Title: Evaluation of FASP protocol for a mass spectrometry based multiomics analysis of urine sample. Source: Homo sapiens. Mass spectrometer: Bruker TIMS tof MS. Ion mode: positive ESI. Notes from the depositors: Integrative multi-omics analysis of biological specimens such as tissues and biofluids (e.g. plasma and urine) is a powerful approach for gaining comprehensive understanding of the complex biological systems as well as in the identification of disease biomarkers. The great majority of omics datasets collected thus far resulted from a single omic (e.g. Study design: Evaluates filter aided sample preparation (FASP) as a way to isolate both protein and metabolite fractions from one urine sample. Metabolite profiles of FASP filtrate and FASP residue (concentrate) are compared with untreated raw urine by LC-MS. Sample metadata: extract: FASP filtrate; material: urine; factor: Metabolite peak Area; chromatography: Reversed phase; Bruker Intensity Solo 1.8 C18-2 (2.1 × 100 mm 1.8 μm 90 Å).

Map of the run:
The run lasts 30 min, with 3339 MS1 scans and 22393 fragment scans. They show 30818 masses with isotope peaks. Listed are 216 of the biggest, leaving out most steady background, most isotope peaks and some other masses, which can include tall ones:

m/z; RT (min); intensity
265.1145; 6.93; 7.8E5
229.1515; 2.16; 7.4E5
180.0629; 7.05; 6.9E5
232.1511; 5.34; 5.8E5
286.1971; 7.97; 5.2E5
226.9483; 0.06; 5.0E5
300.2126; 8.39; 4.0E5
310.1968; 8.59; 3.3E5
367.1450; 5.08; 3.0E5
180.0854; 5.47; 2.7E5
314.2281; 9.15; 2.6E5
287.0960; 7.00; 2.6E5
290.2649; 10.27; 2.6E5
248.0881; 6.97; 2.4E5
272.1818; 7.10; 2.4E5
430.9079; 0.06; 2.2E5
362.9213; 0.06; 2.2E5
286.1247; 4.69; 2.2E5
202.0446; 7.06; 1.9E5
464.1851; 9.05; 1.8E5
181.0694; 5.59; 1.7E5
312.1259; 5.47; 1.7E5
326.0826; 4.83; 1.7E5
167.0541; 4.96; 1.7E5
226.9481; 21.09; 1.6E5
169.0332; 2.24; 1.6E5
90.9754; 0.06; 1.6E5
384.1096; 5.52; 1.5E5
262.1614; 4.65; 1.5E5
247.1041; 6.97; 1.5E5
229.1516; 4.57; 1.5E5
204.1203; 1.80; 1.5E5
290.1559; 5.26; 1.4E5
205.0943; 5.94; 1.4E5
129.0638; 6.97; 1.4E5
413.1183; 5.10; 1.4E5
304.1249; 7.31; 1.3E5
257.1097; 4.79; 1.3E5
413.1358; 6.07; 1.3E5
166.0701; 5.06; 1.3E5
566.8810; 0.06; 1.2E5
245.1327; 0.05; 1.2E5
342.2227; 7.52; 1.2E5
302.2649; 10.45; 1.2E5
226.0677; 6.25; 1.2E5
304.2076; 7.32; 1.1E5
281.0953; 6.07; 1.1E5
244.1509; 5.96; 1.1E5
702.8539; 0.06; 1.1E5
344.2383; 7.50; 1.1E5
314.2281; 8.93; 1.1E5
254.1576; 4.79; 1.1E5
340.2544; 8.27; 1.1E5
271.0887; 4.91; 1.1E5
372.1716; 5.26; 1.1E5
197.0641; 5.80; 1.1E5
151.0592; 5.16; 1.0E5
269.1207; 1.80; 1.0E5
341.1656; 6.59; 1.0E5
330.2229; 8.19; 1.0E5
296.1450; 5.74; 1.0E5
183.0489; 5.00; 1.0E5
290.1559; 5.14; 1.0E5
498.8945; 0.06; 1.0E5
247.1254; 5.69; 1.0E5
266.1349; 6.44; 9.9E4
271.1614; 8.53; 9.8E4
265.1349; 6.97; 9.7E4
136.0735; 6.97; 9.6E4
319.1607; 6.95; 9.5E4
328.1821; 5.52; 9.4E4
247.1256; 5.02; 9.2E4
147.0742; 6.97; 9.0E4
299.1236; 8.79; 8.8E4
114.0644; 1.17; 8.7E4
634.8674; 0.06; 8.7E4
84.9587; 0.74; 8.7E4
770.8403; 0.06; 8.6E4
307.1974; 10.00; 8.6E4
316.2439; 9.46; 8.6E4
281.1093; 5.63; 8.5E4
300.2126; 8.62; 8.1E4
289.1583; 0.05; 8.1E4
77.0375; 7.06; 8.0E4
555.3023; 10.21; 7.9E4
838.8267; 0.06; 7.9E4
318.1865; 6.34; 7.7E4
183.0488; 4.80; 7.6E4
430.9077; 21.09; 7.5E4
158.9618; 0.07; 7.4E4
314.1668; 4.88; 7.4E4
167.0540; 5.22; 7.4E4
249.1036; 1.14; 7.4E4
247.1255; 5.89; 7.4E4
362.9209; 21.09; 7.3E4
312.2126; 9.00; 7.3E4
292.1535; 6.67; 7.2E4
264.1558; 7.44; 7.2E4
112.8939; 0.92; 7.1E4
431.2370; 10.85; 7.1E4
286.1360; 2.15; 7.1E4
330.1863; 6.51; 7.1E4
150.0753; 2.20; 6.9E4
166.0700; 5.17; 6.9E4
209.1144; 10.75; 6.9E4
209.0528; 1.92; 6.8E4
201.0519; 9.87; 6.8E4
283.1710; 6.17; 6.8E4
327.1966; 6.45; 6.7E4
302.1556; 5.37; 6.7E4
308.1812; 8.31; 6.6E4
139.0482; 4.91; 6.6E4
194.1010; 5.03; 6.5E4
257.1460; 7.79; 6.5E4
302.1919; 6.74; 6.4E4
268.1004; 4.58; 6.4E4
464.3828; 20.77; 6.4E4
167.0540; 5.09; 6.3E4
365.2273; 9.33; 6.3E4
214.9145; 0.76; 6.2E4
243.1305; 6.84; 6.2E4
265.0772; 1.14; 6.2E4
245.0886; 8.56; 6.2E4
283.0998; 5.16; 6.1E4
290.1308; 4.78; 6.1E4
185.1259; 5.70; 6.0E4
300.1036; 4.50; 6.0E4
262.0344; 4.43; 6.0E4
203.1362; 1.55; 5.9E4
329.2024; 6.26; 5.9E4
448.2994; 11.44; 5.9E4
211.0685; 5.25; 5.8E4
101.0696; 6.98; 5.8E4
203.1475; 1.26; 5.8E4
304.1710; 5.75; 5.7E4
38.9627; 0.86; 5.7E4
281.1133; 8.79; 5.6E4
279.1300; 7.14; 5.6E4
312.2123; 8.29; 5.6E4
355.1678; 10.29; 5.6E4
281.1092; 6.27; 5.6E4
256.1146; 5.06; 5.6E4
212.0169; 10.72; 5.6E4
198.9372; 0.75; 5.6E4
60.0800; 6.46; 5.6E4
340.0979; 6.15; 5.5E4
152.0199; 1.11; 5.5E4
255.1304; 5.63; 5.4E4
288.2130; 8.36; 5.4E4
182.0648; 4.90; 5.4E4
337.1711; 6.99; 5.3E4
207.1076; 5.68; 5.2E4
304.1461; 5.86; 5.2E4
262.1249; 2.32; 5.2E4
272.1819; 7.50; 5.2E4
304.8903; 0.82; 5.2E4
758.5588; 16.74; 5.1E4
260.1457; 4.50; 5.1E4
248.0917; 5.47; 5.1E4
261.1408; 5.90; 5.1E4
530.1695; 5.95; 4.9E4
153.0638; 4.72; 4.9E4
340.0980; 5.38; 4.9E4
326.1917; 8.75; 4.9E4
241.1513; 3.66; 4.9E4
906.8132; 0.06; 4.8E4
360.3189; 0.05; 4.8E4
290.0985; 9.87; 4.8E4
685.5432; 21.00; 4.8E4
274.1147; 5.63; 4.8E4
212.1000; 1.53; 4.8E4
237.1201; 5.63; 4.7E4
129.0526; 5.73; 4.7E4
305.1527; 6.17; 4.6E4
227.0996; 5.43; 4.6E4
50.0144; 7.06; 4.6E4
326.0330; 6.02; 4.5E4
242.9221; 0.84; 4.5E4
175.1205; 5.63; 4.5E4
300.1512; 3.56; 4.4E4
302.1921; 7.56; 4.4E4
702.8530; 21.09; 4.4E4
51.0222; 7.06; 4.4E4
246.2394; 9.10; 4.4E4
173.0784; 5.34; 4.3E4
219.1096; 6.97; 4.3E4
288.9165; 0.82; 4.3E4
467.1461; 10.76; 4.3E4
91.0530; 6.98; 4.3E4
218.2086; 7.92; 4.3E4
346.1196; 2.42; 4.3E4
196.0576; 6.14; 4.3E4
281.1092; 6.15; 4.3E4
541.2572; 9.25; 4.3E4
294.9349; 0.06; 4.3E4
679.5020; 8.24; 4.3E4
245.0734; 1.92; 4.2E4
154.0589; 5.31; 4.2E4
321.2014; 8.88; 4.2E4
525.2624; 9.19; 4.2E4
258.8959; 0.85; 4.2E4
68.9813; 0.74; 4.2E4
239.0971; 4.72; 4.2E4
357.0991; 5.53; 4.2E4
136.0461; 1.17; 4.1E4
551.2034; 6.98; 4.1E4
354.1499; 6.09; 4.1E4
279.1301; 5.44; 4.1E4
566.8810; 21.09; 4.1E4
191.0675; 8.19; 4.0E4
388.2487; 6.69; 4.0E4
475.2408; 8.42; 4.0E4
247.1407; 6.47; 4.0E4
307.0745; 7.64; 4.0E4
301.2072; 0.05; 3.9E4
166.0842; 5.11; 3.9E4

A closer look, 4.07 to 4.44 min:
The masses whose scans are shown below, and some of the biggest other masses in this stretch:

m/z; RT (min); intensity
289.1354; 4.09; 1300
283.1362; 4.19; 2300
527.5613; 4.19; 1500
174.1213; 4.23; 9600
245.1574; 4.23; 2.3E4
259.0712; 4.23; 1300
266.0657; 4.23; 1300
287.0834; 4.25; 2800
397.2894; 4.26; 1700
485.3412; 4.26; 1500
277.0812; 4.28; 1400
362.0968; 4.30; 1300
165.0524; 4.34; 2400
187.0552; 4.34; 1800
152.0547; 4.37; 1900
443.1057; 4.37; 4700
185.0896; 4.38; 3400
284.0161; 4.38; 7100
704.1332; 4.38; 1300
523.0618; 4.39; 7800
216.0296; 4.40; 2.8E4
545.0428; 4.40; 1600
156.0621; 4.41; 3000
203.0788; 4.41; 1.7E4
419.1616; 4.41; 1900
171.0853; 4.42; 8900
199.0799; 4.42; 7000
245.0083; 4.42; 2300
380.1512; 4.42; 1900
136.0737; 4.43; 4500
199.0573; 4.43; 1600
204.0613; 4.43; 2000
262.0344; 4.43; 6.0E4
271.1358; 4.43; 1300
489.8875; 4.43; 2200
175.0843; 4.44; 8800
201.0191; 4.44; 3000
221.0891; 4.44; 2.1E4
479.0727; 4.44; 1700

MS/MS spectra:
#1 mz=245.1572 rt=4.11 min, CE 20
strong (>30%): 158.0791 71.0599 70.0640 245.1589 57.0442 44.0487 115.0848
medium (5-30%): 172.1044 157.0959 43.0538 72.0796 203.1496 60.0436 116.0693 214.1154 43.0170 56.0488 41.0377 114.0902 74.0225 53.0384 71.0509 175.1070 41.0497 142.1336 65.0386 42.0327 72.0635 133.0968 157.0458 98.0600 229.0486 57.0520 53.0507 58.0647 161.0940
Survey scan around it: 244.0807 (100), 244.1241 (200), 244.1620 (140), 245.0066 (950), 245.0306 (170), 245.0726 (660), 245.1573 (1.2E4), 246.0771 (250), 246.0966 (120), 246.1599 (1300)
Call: Ion C10H21N4O3+, likely [M+H]+ of C10H20N4O3; structure open. Estimated probability 0.91.
Annotated peaks: 245.1589 = C10H21N4O3+ precursor; 214.1154 = C9H16N3O3+ (loss of CH5N); 203.1496 = C8H19N4O2+ (loss of C2H2O); 175.1070 = C7H15N2O3+ (loss of C3H6N2); 157.0959 = C7H13N2O2+ (loss of C3H8N2O); 142.1336 = C7H16N3+; 133.0968 = C5H13N2O2+; 116.0693 = C5H10NO2+; 115.0848 = C5H11N2O+; 114.0902 = C6H12NO+; 98.0600 = C5H8NO+; 74.0225 = C2H4NO2+; 72.0796 = C4H10N+; 71.0599 = C3H7N2+; 70.0640 = C4H8N+; 65.0386 = C5H5+; 60.0436 = C2H6NO+; 58.0647 = C3H8N+; 57.0442 = C2H5N2+; 56.0488 = C3H6N+; 53.0384 = C4H5+; 44.0487 = C2H6N+; 43.0538 = C3H7+; 43.0170 = C2H3O+; 42.0327 = C2H4N+; 41.0377 = C3H5+
Chance of each structure for C10H20N4O3 [M+H]+: 21% CN=C(NC)NCCCC(NC(C)=O)C(=O)O (in silico); 79% something else

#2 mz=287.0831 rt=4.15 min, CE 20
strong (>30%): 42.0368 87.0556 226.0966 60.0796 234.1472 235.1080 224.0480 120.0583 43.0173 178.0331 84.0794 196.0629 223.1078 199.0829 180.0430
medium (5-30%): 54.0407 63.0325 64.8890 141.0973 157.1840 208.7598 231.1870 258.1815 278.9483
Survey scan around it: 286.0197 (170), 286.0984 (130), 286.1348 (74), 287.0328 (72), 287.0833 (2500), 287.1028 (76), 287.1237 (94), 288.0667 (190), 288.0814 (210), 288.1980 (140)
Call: By mass alone: 87.0556 C3H7N2O+, 84.0794 C5H10N+, 60.0796 C3H10N+, 43.0173 C2H3O+. Often a marker: 84.0794 (lysine or pipecolate immonium); isomers are possible. No formula scored well. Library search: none.

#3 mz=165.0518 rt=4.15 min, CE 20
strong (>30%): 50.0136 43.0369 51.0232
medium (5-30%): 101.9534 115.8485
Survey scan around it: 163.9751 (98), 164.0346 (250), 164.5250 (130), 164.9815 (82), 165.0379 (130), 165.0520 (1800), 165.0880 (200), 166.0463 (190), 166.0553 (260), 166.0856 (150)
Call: Composition C9H9O3+; not identified further. This scan alone may not settle the call. Estimated probability 0.94.
Annotated peaks: 51.0232 = C4H3+

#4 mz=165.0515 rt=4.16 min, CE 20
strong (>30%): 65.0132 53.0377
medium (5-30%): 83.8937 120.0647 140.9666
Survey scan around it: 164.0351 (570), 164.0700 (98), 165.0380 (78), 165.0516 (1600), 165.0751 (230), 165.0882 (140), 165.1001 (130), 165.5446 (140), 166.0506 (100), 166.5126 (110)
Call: Composition C9H9O3+; not identified further. This scan alone may not settle the call. Much of the strong signal is not assigned to this ion.

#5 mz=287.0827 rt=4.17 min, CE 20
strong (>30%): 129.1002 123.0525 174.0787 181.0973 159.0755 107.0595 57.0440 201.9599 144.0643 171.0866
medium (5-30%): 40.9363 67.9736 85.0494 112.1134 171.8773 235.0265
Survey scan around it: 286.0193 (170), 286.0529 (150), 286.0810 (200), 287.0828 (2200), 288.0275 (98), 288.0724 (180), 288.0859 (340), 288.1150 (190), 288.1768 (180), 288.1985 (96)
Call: By mass alone: 112.1134 C7H14N+, 57.0440 C2H5N2+. Candidate ion formulas, none certain: C11H15N2O7+ 0.11. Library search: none.

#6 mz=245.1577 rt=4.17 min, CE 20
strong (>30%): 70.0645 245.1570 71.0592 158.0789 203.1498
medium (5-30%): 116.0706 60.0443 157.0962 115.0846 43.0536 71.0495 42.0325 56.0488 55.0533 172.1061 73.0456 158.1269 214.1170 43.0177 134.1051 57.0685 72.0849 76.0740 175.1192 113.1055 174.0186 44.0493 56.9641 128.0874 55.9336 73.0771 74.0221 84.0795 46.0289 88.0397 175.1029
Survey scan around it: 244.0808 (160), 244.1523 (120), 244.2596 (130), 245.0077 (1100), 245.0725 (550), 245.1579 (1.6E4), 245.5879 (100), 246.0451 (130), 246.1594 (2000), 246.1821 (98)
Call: Ion C10H21N4O3+, likely [M+H]+ of C10H20N4O3; structure open. Estimated probability 0.90.
Annotated peaks: 245.1570 = C10H21N4O3+ precursor; 214.1170 = C9H16N3O3+ (loss of CH5N); 203.1498 = C8H19N4O2+ (loss of C2H2O); 175.1192 = C6H15N4O2+ (loss of C4H6O); 172.1061 = C7H14N3O2+ (loss of C3H7NO); 158.1269 = C7H16N3O+ (loss of C3H5NO2); 157.0962 = C7H13N2O2+ (loss of C3H8N2O); 116.0706 = C5H10NO2+; 115.0846 = C5H11N2O+; 113.1055 = C6H13N2+; 88.0397 = C3H6NO2+; 84.0795 = C5H10N+; 73.0771 = C3H9N2+; 71.0592 = C3H7N2+; 71.0495 = C4H7O+; 70.0645 = C4H8N+; 60.0443 = C2H6NO+; 57.0685 = C4H9+; 56.0488 = C3H6N+; 55.0533 = C4H7+; 46.0289 = CH4NO+; 44.0493 = C2H6N+; 43.0536 = C3H7+; 43.0177 = C2H3O+; 42.0325 = C2H4N+
Chance of each structure for C10H20N4O3 [M+H]+: 21% CN=C(NC)NCCCC(NC(C)=O)C(=O)O (in silico); 79% something else

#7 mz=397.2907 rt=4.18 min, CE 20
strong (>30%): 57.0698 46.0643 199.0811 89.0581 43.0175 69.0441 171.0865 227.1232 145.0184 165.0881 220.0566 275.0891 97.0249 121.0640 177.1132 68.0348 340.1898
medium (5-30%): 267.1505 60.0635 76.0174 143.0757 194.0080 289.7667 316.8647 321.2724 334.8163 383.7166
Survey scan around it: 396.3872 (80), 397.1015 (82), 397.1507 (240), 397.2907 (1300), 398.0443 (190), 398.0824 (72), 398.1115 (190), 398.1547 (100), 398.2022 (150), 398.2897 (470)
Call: By mass alone: 89.0581 C4H9O2+, 69.0441 C3H5N2+, 57.0698 C4H9+, 46.0643 C2H8N+, 43.0175 C2H3O+. Often a marker: 89.0581 (polyethylene glycol unit); isomers are possible. No formula scored well. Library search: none.

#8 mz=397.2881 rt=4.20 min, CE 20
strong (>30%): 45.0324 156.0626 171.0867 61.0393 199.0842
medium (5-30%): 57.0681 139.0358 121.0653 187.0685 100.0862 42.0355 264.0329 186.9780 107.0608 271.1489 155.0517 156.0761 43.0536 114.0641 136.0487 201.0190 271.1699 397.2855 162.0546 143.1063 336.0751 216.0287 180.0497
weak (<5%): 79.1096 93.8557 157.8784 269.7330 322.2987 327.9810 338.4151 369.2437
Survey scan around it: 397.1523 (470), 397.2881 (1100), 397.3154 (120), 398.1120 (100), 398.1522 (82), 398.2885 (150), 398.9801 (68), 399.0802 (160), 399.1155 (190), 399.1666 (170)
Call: By mass alone: 57.0681 C4H9+, 45.0324 C2H5O+, 43.0536 C3H7+, 42.0355 C2H4N+. No formula scored well. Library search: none.

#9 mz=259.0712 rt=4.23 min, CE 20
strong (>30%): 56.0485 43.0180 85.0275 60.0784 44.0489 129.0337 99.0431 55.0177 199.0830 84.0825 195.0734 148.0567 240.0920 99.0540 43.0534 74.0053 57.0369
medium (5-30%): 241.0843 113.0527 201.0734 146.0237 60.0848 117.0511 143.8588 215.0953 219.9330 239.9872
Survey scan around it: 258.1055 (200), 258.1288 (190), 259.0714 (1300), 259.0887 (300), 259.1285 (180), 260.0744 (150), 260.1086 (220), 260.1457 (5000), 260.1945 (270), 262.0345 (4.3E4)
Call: By mass alone: 56.0485 C3H6N+, 55.0177 C3H3O+, 44.0489 C2H6N+, 43.0534 C3H7+, 43.0180 C2H3O+. Candidate ion formulas, none certain: C13H11N2O4+ 0.13. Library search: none.

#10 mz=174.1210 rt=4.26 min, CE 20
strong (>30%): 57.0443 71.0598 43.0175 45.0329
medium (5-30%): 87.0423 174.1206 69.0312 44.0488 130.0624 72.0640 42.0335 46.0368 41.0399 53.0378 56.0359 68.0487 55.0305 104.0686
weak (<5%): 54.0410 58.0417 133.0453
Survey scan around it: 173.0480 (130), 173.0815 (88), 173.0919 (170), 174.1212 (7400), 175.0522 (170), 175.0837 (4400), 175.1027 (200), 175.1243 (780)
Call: Composition C7H16N3O2+; not identified further. Estimated probability 0.97.
Annotated peaks: 104.0686 = C4H10NO2+ (loss of C3H6N2); 71.0598 = C3H7N2+; 68.0487 = C4H6N+; 57.0443 = C2H5N2+; 55.0305 = C2H3N2+; 53.0378 = C4H5+; 45.0329 = C2H5O+; 44.0488 = C2H6N+; 43.0175 = C2H3O+; 42.0335 = C2H4N+; 41.0399 = C3H5+

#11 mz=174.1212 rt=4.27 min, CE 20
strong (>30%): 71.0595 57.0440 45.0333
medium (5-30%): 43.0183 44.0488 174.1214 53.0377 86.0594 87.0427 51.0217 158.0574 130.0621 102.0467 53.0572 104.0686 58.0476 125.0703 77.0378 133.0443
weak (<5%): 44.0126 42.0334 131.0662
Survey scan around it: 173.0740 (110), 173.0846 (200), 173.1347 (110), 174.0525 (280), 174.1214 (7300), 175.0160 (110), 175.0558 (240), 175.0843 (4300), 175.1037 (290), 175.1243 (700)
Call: Composition C7H16N3O2+; not identified further. Estimated probability 0.97.
Annotated peaks: 174.1214 = C7H16N3O2+ precursor; 130.0621 = C4H8N3O2+ (loss of C3H8); 125.0703 = C6H9N2O+; 104.0686 = C4H10NO2+ (loss of C3H6N2); 87.0427 = C4H7O2+ (loss of C3H9N3); 86.0594 = C4H8NO+ (loss of C3H8N2O); 77.0378 = C6H5+; 71.0595 = C3H7N2+; 57.0440 = C2H5N2+; 53.0377 = C4H5+; 51.0217 = C4H3+; 45.0333 = C2H5O+; 44.0488 = C2H6N+; 44.0126 = CH2NO+; 43.0183 = C2H3O+; 42.0334 = C2H4N+

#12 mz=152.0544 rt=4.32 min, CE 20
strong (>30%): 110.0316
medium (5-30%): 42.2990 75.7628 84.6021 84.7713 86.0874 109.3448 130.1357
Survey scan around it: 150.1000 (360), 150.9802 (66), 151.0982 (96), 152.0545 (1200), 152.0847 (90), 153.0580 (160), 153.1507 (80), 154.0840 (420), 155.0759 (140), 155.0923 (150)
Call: Composition C4H10NO5+; not identified further. This scan alone may not settle the call. Much of the strong signal is not assigned to this ion.

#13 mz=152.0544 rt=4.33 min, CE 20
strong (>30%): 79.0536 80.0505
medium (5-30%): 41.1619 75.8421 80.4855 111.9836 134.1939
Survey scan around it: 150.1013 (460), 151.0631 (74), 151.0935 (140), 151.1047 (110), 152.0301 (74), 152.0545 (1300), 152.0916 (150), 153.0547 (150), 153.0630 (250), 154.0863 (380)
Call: Composition C4H10NO5+; not identified further. This scan alone may not settle the call. Much of the strong signal is not assigned to this ion.

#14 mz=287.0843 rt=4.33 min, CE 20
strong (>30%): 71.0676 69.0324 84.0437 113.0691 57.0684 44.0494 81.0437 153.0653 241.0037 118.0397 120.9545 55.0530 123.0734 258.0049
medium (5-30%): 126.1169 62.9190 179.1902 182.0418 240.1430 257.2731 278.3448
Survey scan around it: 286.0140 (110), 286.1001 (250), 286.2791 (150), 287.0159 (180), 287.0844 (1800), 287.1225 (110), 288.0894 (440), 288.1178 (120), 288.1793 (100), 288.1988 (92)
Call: By mass alone: 57.0684 C4H9+, 55.0530 C4H7+, 44.0494 C2H6N+. No formula scored well. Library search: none.

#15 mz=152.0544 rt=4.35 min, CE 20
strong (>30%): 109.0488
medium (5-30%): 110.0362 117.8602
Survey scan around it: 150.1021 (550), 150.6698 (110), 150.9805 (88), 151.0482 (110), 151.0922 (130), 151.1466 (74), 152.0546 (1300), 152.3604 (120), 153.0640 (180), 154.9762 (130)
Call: Composition C4H10NO5+; not identified further. Estimated probability 0.95.
Annotated peaks: 109.0488 = C3H9O4+ (loss of HNCO)

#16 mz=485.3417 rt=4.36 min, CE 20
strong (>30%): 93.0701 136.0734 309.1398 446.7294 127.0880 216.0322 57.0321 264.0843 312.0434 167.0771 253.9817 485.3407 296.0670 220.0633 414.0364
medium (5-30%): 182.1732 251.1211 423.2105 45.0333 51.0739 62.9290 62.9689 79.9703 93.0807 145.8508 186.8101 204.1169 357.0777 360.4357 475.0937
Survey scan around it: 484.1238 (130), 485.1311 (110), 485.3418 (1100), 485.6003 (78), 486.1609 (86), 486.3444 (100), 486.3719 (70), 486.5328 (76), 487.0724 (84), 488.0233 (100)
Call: By mass alone: 93.0701 C7H9+, 57.0321 C3H5O+, 45.0333 C2H5O+. No formula scored well. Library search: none.

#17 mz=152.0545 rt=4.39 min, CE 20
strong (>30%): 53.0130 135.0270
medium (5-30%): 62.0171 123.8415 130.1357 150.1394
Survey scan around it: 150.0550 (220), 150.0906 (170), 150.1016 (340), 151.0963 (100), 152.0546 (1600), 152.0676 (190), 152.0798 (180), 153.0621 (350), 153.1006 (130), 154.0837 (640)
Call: Best ion formula, uncertain: C5H6N5O+. This scan alone may not settle the call.

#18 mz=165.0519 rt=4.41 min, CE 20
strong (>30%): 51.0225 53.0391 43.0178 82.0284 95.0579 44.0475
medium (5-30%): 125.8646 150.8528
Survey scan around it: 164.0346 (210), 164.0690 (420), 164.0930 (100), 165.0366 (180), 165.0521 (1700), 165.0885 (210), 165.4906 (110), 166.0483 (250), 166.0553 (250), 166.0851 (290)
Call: Composition C9H9O3+; not identified further. This scan alone may not settle the call. Estimated probability 0.94.
Annotated peaks: 53.0391 = C4H5+; 51.0225 = C4H3+; 43.0178 = C2H3O+

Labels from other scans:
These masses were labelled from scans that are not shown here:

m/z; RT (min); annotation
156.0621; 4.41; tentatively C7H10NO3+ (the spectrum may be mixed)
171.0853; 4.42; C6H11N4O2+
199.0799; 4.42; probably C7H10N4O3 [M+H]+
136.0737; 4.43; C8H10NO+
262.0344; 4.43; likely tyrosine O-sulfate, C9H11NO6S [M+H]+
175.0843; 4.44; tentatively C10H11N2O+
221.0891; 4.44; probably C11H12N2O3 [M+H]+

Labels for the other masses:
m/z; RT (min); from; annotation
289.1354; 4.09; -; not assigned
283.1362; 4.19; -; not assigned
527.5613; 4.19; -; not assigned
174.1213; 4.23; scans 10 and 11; C7H16N3O2+
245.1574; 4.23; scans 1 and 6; probably C10H20N4O3 [M+H]+
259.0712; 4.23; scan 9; not assigned
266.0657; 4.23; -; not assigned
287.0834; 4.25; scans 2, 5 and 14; not assigned
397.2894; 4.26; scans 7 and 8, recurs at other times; not assigned (perhaps background, or a peak's tail)
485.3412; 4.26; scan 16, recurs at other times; not assigned (perhaps background, or a peak's tail)
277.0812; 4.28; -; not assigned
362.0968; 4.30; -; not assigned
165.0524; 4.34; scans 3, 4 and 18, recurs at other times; probably C9H9O3+ (perhaps background, or a peak's tail)
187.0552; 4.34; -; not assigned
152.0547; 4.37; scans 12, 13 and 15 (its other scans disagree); probably C4H10NO5+ (the spectrum may be mixed)
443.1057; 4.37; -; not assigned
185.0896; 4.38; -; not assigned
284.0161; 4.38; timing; probably [M+Na]+ of the molecule that gives 262.0344 (likely tyrosine O-sulfate)
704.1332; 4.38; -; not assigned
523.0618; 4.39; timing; probably [2M+H]+ of the molecule that gives 262.0344 (likely tyrosine O-sulfate)
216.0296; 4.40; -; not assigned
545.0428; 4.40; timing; probably [2M+Na]+ of the molecule that gives 262.0344 (likely tyrosine O-sulfate)
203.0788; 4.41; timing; probably [M+H-H2O]+ of the molecule that gives 221.0891 (C11H12N2O3)
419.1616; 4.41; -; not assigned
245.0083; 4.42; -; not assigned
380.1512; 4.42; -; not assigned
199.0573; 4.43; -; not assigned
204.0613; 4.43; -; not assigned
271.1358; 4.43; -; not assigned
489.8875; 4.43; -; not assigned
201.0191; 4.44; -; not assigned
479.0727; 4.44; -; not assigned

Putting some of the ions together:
- At 4.43 min, 4 masses probably come from one molecule, likely tyrosine O-sulfate (C9H11NO6S): 262.0344 [M+H]+, 284.0161 [M+Na]+, 523.0618 [2M+H]+ and 545.0428 [2M+Na]+.
- At 4.44 min, 2 masses probably come from one molecule, C11H12N2O3: 221.0891 [M+H]+ and 203.0788 [M+H-H2O]+.